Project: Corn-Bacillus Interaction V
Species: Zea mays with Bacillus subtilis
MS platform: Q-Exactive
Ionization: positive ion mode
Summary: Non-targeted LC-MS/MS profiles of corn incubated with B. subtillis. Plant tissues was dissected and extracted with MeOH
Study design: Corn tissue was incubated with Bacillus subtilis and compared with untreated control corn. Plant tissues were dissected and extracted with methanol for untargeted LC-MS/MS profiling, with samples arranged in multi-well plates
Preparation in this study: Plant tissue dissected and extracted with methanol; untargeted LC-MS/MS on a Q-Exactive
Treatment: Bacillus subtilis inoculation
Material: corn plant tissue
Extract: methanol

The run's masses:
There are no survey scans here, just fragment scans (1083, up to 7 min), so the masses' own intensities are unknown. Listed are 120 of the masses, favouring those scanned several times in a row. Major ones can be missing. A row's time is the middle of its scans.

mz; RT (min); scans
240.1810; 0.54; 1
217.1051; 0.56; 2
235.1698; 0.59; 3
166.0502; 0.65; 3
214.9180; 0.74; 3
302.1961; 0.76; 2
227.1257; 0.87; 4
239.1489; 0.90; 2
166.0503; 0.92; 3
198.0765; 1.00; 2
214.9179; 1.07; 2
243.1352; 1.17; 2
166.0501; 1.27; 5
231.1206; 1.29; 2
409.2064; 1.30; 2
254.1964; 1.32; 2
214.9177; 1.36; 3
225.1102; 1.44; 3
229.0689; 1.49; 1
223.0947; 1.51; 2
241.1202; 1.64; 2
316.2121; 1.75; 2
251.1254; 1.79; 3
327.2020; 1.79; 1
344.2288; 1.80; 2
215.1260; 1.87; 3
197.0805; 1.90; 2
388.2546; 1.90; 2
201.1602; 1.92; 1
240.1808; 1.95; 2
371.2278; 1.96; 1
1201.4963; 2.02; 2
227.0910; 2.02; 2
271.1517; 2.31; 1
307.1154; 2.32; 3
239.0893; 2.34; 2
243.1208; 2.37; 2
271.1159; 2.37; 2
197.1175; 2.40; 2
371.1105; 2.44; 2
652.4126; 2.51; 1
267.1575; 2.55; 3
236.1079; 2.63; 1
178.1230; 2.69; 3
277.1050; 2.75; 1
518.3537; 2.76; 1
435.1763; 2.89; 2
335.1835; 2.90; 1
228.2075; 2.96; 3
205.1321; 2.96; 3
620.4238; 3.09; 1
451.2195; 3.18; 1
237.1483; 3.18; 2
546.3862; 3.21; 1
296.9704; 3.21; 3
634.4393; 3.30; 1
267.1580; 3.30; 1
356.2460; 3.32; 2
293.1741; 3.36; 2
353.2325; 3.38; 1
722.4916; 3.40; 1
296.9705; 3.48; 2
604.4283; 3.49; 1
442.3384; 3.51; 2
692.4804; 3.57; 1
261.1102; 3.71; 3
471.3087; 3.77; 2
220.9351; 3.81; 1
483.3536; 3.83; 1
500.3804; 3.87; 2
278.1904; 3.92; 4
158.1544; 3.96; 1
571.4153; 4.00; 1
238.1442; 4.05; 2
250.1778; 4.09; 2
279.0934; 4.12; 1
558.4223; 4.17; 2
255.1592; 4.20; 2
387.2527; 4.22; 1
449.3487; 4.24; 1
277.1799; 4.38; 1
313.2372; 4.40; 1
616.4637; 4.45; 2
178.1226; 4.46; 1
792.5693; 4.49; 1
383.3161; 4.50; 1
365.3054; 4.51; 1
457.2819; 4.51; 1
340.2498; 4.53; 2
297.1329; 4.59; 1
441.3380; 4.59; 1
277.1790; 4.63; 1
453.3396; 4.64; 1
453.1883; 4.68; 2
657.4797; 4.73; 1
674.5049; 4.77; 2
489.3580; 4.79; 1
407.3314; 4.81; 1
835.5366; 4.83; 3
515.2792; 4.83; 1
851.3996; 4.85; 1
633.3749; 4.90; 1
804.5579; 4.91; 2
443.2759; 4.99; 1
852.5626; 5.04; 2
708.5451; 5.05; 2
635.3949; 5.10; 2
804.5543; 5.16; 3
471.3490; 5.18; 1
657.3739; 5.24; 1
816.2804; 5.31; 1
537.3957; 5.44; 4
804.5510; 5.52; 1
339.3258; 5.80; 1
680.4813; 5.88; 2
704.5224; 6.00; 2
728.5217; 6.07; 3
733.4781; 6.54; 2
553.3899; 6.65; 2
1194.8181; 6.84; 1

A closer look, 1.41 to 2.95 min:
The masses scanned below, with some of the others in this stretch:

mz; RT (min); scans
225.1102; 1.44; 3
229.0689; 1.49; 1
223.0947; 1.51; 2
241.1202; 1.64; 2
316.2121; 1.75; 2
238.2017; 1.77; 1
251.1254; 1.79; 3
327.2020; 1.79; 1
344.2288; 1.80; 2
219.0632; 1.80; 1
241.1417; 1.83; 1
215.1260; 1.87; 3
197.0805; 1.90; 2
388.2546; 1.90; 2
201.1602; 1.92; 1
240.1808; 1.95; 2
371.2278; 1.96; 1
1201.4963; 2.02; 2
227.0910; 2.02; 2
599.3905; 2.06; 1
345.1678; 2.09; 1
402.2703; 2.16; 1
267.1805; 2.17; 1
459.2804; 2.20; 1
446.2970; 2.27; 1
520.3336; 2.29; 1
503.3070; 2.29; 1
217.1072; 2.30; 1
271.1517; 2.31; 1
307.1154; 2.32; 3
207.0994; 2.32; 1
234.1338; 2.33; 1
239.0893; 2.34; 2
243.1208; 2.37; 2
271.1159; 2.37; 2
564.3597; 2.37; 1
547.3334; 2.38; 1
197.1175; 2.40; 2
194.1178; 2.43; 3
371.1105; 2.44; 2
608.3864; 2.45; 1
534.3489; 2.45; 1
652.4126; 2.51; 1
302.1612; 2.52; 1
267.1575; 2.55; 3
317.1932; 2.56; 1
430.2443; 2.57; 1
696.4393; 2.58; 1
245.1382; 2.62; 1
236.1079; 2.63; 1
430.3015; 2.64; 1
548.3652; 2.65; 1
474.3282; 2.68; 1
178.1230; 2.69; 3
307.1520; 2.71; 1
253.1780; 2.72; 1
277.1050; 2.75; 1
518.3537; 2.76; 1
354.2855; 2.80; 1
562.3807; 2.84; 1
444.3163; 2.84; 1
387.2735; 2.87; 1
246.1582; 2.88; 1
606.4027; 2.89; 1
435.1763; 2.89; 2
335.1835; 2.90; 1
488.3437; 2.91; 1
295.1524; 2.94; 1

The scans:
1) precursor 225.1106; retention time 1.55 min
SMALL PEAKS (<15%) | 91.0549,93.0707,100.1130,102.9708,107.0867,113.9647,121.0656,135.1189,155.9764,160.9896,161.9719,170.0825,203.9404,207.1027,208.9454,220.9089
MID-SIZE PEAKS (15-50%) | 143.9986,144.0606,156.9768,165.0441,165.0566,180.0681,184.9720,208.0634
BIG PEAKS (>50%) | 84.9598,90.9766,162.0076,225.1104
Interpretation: Ion formula probably C10H18NaO4+. Some main peaks are unassigned, so the spectrum may be mixed.

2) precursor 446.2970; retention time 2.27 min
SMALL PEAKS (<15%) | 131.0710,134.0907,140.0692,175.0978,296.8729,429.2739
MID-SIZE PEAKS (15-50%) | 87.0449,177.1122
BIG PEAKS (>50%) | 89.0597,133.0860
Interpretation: Ion C19H44NO10+, likely [M+NH4]+ of C19H40O10; structure open. Estimated probability 0.98. Class: Organooxygen compounds.
Candidates for C19H40O10 [M+NH4]+, with the chance of each:
CC(O)COCCOCCOCCOCCOCCOCCOCCOCCO 27%
CC(CO)OCCOCCOCCOCCOCCOCCOCCOCCO (in silico) 9%
nonaethylene glycol monomethyl ether, COCCOCCOCCOCCOCCOCCOCCOCCOCCO 7%
OCCCOCCOCCOCCOCCOCCOCCOCCOCCO (in silico) 4%
other 53%
Fragment ions:
m/z 87.0449 C4H7O2+
m/z 89.0597 C4H9O2+
m/z 131.0710 C6H11O3+
m/z 133.0860 C6H13O3+
m/z 177.1122 C8H17O4+

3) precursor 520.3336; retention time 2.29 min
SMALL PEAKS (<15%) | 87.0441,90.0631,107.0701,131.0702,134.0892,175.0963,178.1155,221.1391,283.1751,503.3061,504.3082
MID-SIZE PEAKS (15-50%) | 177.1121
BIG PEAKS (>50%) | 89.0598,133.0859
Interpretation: [M+NH4]+, C22H46O12, O(CCOCCO)CCOCCOCCOCCOCCOCCOCCOCCOCCO, undecaethylene glycol [level 2]. Belongs to Organic oxygen compounds > Organooxygen compounds.
Fragment ions:
m/z 87.0441 C4H7O2+
m/z 89.0598 C4H9O2+
m/z 131.0702 C6H11O3+
m/z 133.0859 C6H13O3+
m/z 175.0963 C8H15O4+
m/z 177.1121 C8H17O4+
m/z 221.1391 C10H21O5+
m/z 503.3061 C22H47O12+ (NH3 lost)

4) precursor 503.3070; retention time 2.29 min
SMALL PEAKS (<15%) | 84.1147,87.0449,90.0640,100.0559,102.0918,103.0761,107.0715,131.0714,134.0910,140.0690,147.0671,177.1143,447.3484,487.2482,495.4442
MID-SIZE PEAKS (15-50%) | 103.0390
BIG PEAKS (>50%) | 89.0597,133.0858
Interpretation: Comes out with scan 3, and together they fit one molecule, C22H46O12, as [M+NH4]+ there and [M+H]+ here. Likely undecaethylene glycol, OCCOCCOCCOCCOCCOCCOCCOCCOCCOCCOCCO (C22H46O12, [M+H]+). Estimated probability 0.90. Class: Organooxygen compounds. This scan alone may not settle the call.
Candidates for C22H46O12 [M+H]+, with the chance of each:
undecaethylene glycol, OCCOCCOCCOCCOCCOCCOCCOCCOCCOCCOCCO 90%
other 10%
Fragment ions:
m/z 87.0449 C4H7O2+
m/z 89.0597 C4H9O2+
m/z 103.0390 C4H7O3+
m/z 133.0858 C6H13O3+

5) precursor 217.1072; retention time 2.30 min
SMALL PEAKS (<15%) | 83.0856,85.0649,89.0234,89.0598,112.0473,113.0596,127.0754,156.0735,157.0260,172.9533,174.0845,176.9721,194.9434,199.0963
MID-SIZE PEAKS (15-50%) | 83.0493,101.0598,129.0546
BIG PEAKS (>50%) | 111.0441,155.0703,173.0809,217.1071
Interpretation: Composition C10H17O5+; not identified further. Estimated probability 0.99.
Fragment ions:
m/z 83.0493 C5H7O+
m/z 89.0598 C4H9O2+
m/z 101.0598 C5H9O2+
m/z 111.0441 C6H7O2+
m/z 127.0754 C7H11O2+ (C3H6O3 lost)
m/z 129.0546 C6H9O3+ (C4H8O2 lost)
m/z 155.0703 C8H11O3+ (C2H6O2 lost)
m/z 173.0809 C8H13O4+ (C2H4O lost)
m/z 199.0963 C10H15O4+ (H2O lost)
m/z 217.1071 C10H17O5+ precursor

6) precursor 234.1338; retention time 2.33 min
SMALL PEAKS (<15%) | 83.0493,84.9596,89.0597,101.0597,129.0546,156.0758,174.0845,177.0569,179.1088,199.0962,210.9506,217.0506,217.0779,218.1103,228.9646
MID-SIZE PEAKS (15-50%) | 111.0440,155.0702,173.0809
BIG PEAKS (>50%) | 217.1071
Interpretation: Composition C10H20NO5+; not identified further. Estimated probability 1.00.
Fragment ions:
m/z 89.0597 C4H9O2+
m/z 101.0597 C5H9O2+
m/z 111.0440 C6H7O2+
m/z 129.0546 C6H9O3+
m/z 155.0702 C8H11O3+
m/z 173.0809 C8H13O4+ (C2H7NO lost)
m/z 199.0962 C10H15O4+ (H2O + NH3 lost)
m/z 217.1071 C10H17O5+ (NH3 lost)

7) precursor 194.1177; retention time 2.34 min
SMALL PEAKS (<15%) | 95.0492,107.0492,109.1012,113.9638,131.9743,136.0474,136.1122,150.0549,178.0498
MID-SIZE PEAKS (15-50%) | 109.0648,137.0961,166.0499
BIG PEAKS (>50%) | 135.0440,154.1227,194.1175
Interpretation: Composition C11H16NO2+; not identified further. Estimated probability 0.99.
Fragment ions:
m/z 107.0492 C7H7O+ (C4H9NO lost)
m/z 109.0648 C7H9O+ (C4H7NO lost)
m/z 109.1012 C8H13+ (C3H3NO2 lost)
m/z 135.0440 C8H7O2+ (C3H9N lost)
m/z 136.1122 C9H14N+ (C2H2O2 lost)
m/z 137.0961 C9H13O+ (C2H3NO lost)
m/z 150.0549 C8H8NO2+ (C3H8 lost)
m/z 194.1175 C11H16NO2+ precursor

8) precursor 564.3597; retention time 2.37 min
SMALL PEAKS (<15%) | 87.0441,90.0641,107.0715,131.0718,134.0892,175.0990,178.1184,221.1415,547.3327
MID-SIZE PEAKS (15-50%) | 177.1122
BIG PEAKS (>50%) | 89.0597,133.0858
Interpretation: Level 2: dodecaethylene glycol | C24H50O13 | [M+NH4]+ | O(CCOCCOCCO)CCOCCOCCOCCOCCOCCOCCOCCOCCO A positional isomer or stereoisomer could give the same spectrum. (Organic oxygen compounds > Organooxygen compounds).
Fragment ions:
m/z 87.0441 C4H7O2+
m/z 89.0597 C4H9O2+
m/z 133.0858 C6H13O3+
m/z 177.1122 C8H17O4+
m/z 547.3327 C24H51O13+ (NH3 lost)

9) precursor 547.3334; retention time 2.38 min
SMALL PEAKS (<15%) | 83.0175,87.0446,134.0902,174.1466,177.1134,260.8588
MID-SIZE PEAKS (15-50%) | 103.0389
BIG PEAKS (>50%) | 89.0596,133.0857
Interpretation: Elutes with scan 8, and together they fit one molecule, C24H50O13, as [M+NH4]+ there and [M+H]+ here. Likely dodecaethylene glycol, OCCOCCOCCOCCOCCOCCOCCOCCOCCOCCOCCOCCO (C24H50O13, [M+H]+). Estimated probability 0.81. Class: Organooxygen compounds.
Candidates for C24H50O13 [M+H]+, with the chance of each:
dodecaethylene glycol, OCCOCCOCCOCCOCCOCCOCCOCCOCCOCCOCCOCCO 81%
other 19%
Fragment ions:
m/z 87.0446 C4H7O2+
m/z 89.0596 C4H9O2+
m/z 103.0389 C4H7O3+
m/z 133.0857 C6H13O3+

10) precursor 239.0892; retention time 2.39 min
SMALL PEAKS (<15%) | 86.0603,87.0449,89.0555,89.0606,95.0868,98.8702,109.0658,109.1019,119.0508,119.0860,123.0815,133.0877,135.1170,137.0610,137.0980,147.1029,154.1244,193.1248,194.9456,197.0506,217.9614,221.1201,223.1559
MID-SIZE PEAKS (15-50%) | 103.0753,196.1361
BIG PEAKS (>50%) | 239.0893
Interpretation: Tentatively Lactone G (AA-DEG), O=C1CCCCC(=O)OCCOCCO1 (C10H16O5, [M+Na]+). This ion alone may not settle the call. Estimated probability 0.58.
Fragment ions:
m/z 87.0449 C4H7O2+
m/z 89.0606 C4H9O2+
m/z 103.0753 C5H11O2+
m/z 109.1019 C8H13+
m/z 119.0860 C9H11+
m/z 239.0893 C10H16NaO5+ precursor

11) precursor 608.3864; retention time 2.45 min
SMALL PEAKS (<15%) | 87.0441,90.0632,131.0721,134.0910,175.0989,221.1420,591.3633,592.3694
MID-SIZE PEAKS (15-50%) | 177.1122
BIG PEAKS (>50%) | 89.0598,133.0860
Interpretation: Putatively HO-PEG13-OH (C26H54O14, [M+NH4]+): OCCOCCOCCOCCOCCOCCOCCOCCOCCOCCOCCOCCOCCO.
Fragment ions:
m/z 87.0441 C4H7O2+
m/z 89.0598 C4H9O2+
m/z 133.0860 C6H13O3+
m/z 177.1122 C8H17O4+

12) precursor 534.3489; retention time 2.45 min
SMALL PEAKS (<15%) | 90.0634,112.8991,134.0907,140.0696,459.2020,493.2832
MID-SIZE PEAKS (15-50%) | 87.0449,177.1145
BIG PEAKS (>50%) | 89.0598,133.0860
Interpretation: Composition C23H52NO12+; not identified further. Estimated probability 0.99. Class: Organooxygen compounds.
Fragment ions:
m/z 87.0449 C4H7O2+
m/z 89.0598 C4H9O2+
m/z 133.0860 C6H13O3+
m/z 177.1145 C11H15NO+•

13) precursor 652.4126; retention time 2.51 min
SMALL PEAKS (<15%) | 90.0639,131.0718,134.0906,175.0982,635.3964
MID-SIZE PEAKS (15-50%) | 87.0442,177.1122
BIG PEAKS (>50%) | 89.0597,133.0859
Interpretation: C28H58O15, [M+NH4]+: HO-PEG14-OH or an isomer (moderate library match). OCCOCCOCCOCCOCCOCCOCCOCCOCCOCCOCCOCCOCCOCCO.
Fragment ions:
m/z 87.0442 C4H7O2+
m/z 89.0597 C4H9O2+
m/z 133.0859 C6H13O3+
m/z 177.1122 C8H17O4+

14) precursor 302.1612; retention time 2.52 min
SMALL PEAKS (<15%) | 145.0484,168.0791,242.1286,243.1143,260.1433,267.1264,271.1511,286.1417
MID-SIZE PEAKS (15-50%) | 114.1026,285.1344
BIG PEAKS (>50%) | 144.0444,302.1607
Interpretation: Ion C15H20N5O2+, likely [M+H]+ of C15H19N5O2; structure open. Estimated probability 0.99. Class: Indoles and derivatives.
Candidates for C15H19N5O2 [M+H]+, with the chance of each:
N=C(N)NCCCCNC(=O)C(=O)c1c[nH]c2ccccc12 (in silico) 19%
other 81%
Fragment ions:
m/z 114.1026 C5H12N3+
m/z 144.0444 C9H6NO+
m/z 242.1286 C14H16N3O+ (CH4N2O lost)
m/z 285.1344 C15H17N4O2+ (NH3 lost)
m/z 302.1607 C15H20N5O2+ precursor

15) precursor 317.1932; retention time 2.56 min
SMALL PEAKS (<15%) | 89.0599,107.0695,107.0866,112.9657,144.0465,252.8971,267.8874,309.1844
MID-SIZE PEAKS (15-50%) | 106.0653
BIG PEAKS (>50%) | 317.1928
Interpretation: By mass alone: 106.0653 C7H8N+, 89.0599 C4H9O2+. No formula scored well. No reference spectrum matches.

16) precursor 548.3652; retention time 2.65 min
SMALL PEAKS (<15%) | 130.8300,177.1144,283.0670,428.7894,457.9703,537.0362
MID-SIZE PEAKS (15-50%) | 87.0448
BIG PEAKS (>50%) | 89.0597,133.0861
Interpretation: Ion C24H54NO12+, likely [M+NH4]+ of C24H50O12; structure open. Estimated probability 0.92. Class: Organooxygen compounds.
Candidates for C24H50O12 [M+NH4]+, with the chance of each:
CCOCCOCCOCCOCCOCCOCCOCCOCCOCCOCCOCCO (in silico) 13%
other 87%
Fragment ions:
m/z 87.0448 C4H7O2+
m/z 89.0597 C4H9O2+
m/z 133.0861 C6H13O3+
m/z 177.1144 C11H15NO+•
m/z 283.0670 C9H15O10+

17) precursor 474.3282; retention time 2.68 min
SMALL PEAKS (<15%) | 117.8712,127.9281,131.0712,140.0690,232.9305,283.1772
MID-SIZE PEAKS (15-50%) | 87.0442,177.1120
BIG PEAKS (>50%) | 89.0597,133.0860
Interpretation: Ion C21H48NO10+, likely [M+NH4]+ of C21H44O10; structure open. Estimated probability 0.95. Class: Organooxygen compounds.
Candidates for C21H44O10 [M+NH4]+, with the chance of each:
CCCOCCOCCOCCOCCOCCOCCOCCOCCOCCO 10%
CC(O)COC(C)COC(C)COCCOCCOCCOCCOCCOCCO (in silico) 8%
CC(CO)OCC(C)OCC(C)OCCOCCOCCOCCOCCOCCO (in silico) 7%
CC(C)OCCOCCOCCOCCOCCOCCOCCOCCOCCO 3%
other 72%
Fragment ions:
m/z 87.0442 C4H7O2+
m/z 89.0597 C4H9O2+
m/z 131.0712 C6H11O3+
m/z 133.0860 C6H13O3+
m/z 177.1120 C8H17O4+

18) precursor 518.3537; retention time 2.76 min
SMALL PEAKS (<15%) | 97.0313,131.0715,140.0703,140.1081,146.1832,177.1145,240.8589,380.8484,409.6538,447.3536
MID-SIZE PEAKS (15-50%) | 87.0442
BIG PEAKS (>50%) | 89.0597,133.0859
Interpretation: Ion C23H52NO11+, likely [M+NH4]+ of C23H48O11; structure open. Estimated probability 0.95. Class: Organooxygen compounds.
Fragment ions:
m/z 87.0442 C4H7O2+
m/z 89.0597 C4H9O2+
m/z 133.0859 C6H13O3+
m/z 177.1145 C11H15NO+•

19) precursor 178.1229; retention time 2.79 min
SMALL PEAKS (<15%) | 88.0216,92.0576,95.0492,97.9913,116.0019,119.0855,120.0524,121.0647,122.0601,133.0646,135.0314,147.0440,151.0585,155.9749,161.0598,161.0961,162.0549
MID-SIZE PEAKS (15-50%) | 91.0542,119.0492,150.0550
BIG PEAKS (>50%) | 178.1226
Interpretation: Composition C11H16NO+; not identified further. Estimated probability 0.96.
Fragment ions:
m/z 91.0542 C7H7+ (C4H9NO lost)
m/z 95.0492 C6H7O+ (C5H9N lost)
m/z 119.0492 C8H7O+ (C3H9N lost)
m/z 119.0855 C9H11+ (C2H5NO lost)
m/z 121.0647 C8H9O+ (C3H7N lost)
m/z 122.0601 C7H8NO+ (C4H8 lost)
m/z 133.0646 C9H9O+ (C2H7N lost)
m/z 161.0961 C11H13O+ (NH3 lost)
m/z 178.1226 C11H16NO+ precursor

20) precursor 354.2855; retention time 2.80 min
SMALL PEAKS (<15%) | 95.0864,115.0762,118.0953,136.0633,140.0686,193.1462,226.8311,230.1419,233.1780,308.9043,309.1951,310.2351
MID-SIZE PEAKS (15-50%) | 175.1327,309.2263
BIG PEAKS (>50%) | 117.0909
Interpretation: Ion C17H40NO6+, likely [M+NH4]+ of C17H36O6; structure open. Estimated probability 0.95. Class: Organooxygen compounds.
Candidates for C17H36O6 [M+NH4]+, with the chance of each:
CCOCC(C)OCC(C)OCC(C)OCC(C)OCC(C)O 43%
CCOC(C)COC(C)COC(C)COC(C)COC(C)CO 11%
CCOCCCOCCCOCCCOCCCOCCCO (in silico) 3%
other 43%
Fragment ions:
m/z 117.0909 C6H13O2+
m/z 175.1327 C9H19O3+
m/z 309.2263 C15H33O6+ (C2H7N lost)

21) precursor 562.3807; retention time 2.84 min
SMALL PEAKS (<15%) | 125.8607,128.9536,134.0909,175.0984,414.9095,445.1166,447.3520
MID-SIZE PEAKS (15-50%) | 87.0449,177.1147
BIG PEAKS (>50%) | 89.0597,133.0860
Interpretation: Ion C25H56NO12+, likely [M+NH4]+ of C25H52O12; structure open. Estimated probability 0.96. Class: Organooxygen compounds.
Candidates for C25H52O12 [M+NH4]+, with the chance of each:
CC(C)OCCOCCOCCOCCOCCOCCOCCOCCOCCOCCOCCO 6%
CCOCCOCCOCCOCCOCCOCCOCCOCCOCCOCCOCCOC 5%
CC(COCCOCCOCCOCCOCCO)OCC(C)OCC(C)OCCOCCOCCO (in silico) 4%
other 85%
Fragment ions:
m/z 87.0449 C4H7O2+
m/z 89.0597 C4H9O2+
m/z 133.0860 C6H13O3+
m/z 177.1147 C11H15NO+•

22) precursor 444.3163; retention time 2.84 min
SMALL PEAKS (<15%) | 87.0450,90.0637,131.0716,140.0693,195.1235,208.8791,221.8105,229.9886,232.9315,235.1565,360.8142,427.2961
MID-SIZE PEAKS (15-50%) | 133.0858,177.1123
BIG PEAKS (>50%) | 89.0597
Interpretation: Ion C20H46NO9+, likely [M+NH4]+ of C20H42O9; structure open. Estimated probability 0.98. Class: Organooxygen compounds.
Candidates for C20H42O9 [M+NH4]+, with the chance of each:
CC(O)COC(C)COC(C)COC(C)COCCOCCOCCOCCO (in silico) 12%
CC(CO)OCC(C)OCC(C)OCC(C)OCCOCCOCCOCCO (in silico) 9%
other 79%
Fragment ions:
m/z 87.0450 C4H7O2+
m/z 89.0597 C4H9O2+
m/z 133.0858 C6H13O3+
m/z 177.1123 C8H17O4+

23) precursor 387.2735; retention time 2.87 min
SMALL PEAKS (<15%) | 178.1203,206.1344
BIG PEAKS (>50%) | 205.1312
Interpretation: Composition C20H36N4NaO2+; not identified further. Estimated probability 0.98.
Fragment ions:
m/z 178.1203 C9H17NNaO+
m/z 205.1312 C10H18N2NaO+

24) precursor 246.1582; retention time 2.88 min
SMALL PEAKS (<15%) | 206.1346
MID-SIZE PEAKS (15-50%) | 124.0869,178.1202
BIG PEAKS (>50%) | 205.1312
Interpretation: Composition C12H21N3NaO+; not identified further. This ion alone may not settle the call. Estimated probability 0.92.
Fragment ions:
m/z 124.0869 C6H10N3+
m/z 178.1202 C9H17NNaO+ (C3H4N2 lost)
m/z 205.1312 C10H18N2NaO+ (C2H3N lost)

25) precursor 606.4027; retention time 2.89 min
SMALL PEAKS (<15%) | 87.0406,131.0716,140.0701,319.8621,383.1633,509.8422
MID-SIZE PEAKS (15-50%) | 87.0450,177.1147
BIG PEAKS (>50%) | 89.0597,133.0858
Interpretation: Ion C27H60NO13+, likely [M+NH4]+ of C27H56O13; structure open. Estimated probability 0.96. Class: Organooxygen compounds.
Fragment ions:
m/z 87.0450 C4H7O2+
m/z 89.0597 C4H9O2+
m/z 133.0858 C6H13O3+
m/z 177.1147 C11H15NO+•

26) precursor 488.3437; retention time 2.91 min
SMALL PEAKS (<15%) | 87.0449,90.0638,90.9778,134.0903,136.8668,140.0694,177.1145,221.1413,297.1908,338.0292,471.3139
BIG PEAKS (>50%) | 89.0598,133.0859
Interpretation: Ion C22H50NO10+, likely [M+NH4]+ of C22H46O10; structure open. Estimated probability 0.98.
Candidates for C22H46O10 [M+NH4]+, with the chance of each:
CCCCC(O)COCCOCCOCCOCCOCCOCCOCCOCCO 17%
CC(C)CC(O)COCCOCCOCCOCCOCCOCCOCCOCCO 4%
CCC(C)C(O)COCCOCCOCCOCCOCCOCCOCCOCCO 4%
CCCCOCCOCCOCCOCCOCCOCCOCCOCCOCCO 4%
other 71%
Fragment ions:
m/z 87.0449 C4H7O2+
m/z 89.0598 C4H9O2+
m/z 133.0859 C6H13O3+
m/z 177.1145 C11H15NO+•

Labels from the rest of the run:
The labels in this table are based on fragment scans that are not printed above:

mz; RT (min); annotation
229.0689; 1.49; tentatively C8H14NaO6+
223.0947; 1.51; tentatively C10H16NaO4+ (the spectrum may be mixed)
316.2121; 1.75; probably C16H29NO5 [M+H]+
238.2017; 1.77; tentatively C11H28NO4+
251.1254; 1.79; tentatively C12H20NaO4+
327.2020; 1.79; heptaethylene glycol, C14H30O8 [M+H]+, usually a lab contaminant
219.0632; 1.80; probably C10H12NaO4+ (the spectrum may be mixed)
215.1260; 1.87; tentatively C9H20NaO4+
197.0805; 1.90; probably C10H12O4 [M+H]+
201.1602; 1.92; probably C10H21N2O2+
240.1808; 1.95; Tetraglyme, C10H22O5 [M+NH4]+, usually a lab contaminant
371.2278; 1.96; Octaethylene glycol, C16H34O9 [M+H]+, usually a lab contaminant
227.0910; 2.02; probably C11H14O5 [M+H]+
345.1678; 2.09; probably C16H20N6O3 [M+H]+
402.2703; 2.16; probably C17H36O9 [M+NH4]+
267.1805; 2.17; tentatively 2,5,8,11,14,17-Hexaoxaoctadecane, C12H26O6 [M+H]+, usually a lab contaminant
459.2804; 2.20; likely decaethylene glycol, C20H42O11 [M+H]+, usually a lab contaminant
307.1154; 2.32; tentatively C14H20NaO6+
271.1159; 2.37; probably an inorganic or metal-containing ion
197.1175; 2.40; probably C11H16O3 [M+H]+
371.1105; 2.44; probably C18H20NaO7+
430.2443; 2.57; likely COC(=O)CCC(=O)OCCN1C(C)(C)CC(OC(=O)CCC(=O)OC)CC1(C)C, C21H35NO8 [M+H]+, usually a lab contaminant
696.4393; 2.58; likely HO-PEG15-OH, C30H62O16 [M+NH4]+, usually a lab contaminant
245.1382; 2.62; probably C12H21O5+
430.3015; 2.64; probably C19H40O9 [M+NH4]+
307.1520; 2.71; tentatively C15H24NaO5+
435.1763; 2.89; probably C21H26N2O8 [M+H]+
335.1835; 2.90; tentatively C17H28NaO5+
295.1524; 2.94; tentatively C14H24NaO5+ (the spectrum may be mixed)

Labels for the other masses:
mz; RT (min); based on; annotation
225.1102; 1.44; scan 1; tentatively C10H18NaO4+ (the spectrum may be mixed)
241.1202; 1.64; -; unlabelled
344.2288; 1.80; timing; probably [M+NH4]+ of the molecule that gives 327.2020 (heptaethylene glycol), usually a lab contaminant
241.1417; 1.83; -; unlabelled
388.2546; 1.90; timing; probably [M+NH4]+ of the molecule that gives 371.2278 (Octaethylene glycol), usually a lab contaminant
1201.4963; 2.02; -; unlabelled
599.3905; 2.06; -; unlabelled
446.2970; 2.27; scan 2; probably C19H40O10 [M+NH4]+
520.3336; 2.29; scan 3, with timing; probably [M+NH4]+ of the molecule that gives 503.3070 (likely undecaethylene glycol), usually a lab contaminant
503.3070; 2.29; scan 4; likely undecaethylene glycol, C22H46O12 [M+H]+, usually a lab contaminant
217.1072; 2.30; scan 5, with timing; probably [M+H]+ of the molecule that gives 239.0893 (tentatively Lactone G (AA-DEG)), usually a lab contaminant
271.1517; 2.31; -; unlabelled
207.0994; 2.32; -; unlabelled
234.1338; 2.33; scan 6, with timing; probably [M+NH4]+ of the molecule that gives 239.0893 (tentatively Lactone G (AA-DEG)), usually a lab contaminant
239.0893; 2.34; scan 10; tentatively Lactone G (AA-DEG), C10H16O5 [M+Na]+, usually a lab contaminant
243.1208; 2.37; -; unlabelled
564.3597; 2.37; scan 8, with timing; probably [M+NH4]+ of the molecule that gives 547.3334 (likely dodecaethylene glycol), usually a lab contaminant
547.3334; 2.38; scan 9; likely dodecaethylene glycol, C24H50O13 [M+H]+, usually a lab contaminant
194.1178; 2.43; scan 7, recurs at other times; C11H16NO2+ (perhaps background, or a peak's tail)
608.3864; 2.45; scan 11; putatively HO-PEG13-OH, C26H54O14 [M+NH4]+, usually a lab contaminant
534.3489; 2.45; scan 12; C23H52NO12+
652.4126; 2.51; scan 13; tentatively HO-PEG14-OH or an isomer, C28H58O15 [M+NH4]+, usually a lab contaminant
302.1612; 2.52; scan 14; probably C15H19N5O2 [M+H]+
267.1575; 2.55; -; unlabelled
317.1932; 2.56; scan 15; unlabelled
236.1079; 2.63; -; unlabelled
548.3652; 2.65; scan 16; probably C24H50O12 [M+NH4]+
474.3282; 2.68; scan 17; probably C21H44O10 [M+NH4]+
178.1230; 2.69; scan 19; C11H16NO+
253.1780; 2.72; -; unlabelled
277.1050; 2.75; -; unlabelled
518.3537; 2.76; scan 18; probably C23H48O11 [M+NH4]+
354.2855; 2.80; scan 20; probably C17H36O6 [M+NH4]+
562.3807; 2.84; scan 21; probably C25H52O12 [M+NH4]+
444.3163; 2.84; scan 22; probably C20H42O9 [M+NH4]+, in a PEG-type series, so probably a contaminant
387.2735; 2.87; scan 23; C20H36N4NaO2+
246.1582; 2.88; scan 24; probably C12H21N3NaO+
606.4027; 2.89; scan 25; probably C27H56O13 [M+NH4]+
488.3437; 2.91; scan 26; probably C22H46O10 [M+NH4]+, in a PEG-type series, so probably a contaminant

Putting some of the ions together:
- At 1.79 min, 2 masses probably come from one molecule, heptaethylene glycol (C14H30O8), usually a lab contaminant: 327.2020 [M+H]+ and 344.2288 [M+NH4]+.
- At 1.96 min, 2 masses probably come from one molecule, Octaethylene glycol (C16H34O9), usually a lab contaminant: 371.2278 [M+H]+ and 388.2546 [M+NH4]+.
- At 2.29 min, 2 masses probably come from one molecule, likely undecaethylene glycol (C22H46O12), usually a lab contaminant: 503.3070 [M+H]+ and 520.3336 [M+NH4]+.
- At 2.34 min, 3 masses probably come from one molecule, tentatively Lactone G (AA-DEG) (C10H16O5), usually a lab contaminant: 239.0893 [M+Na]+, 217.1072 [M+H]+ and 234.1338 [M+NH4]+.
- At 2.38 min, 2 masses probably come from one molecule, likely dodecaethylene glycol (C24H50O13), usually a lab contaminant: 547.3334 [M+H]+ and 564.3597 [M+NH4]+.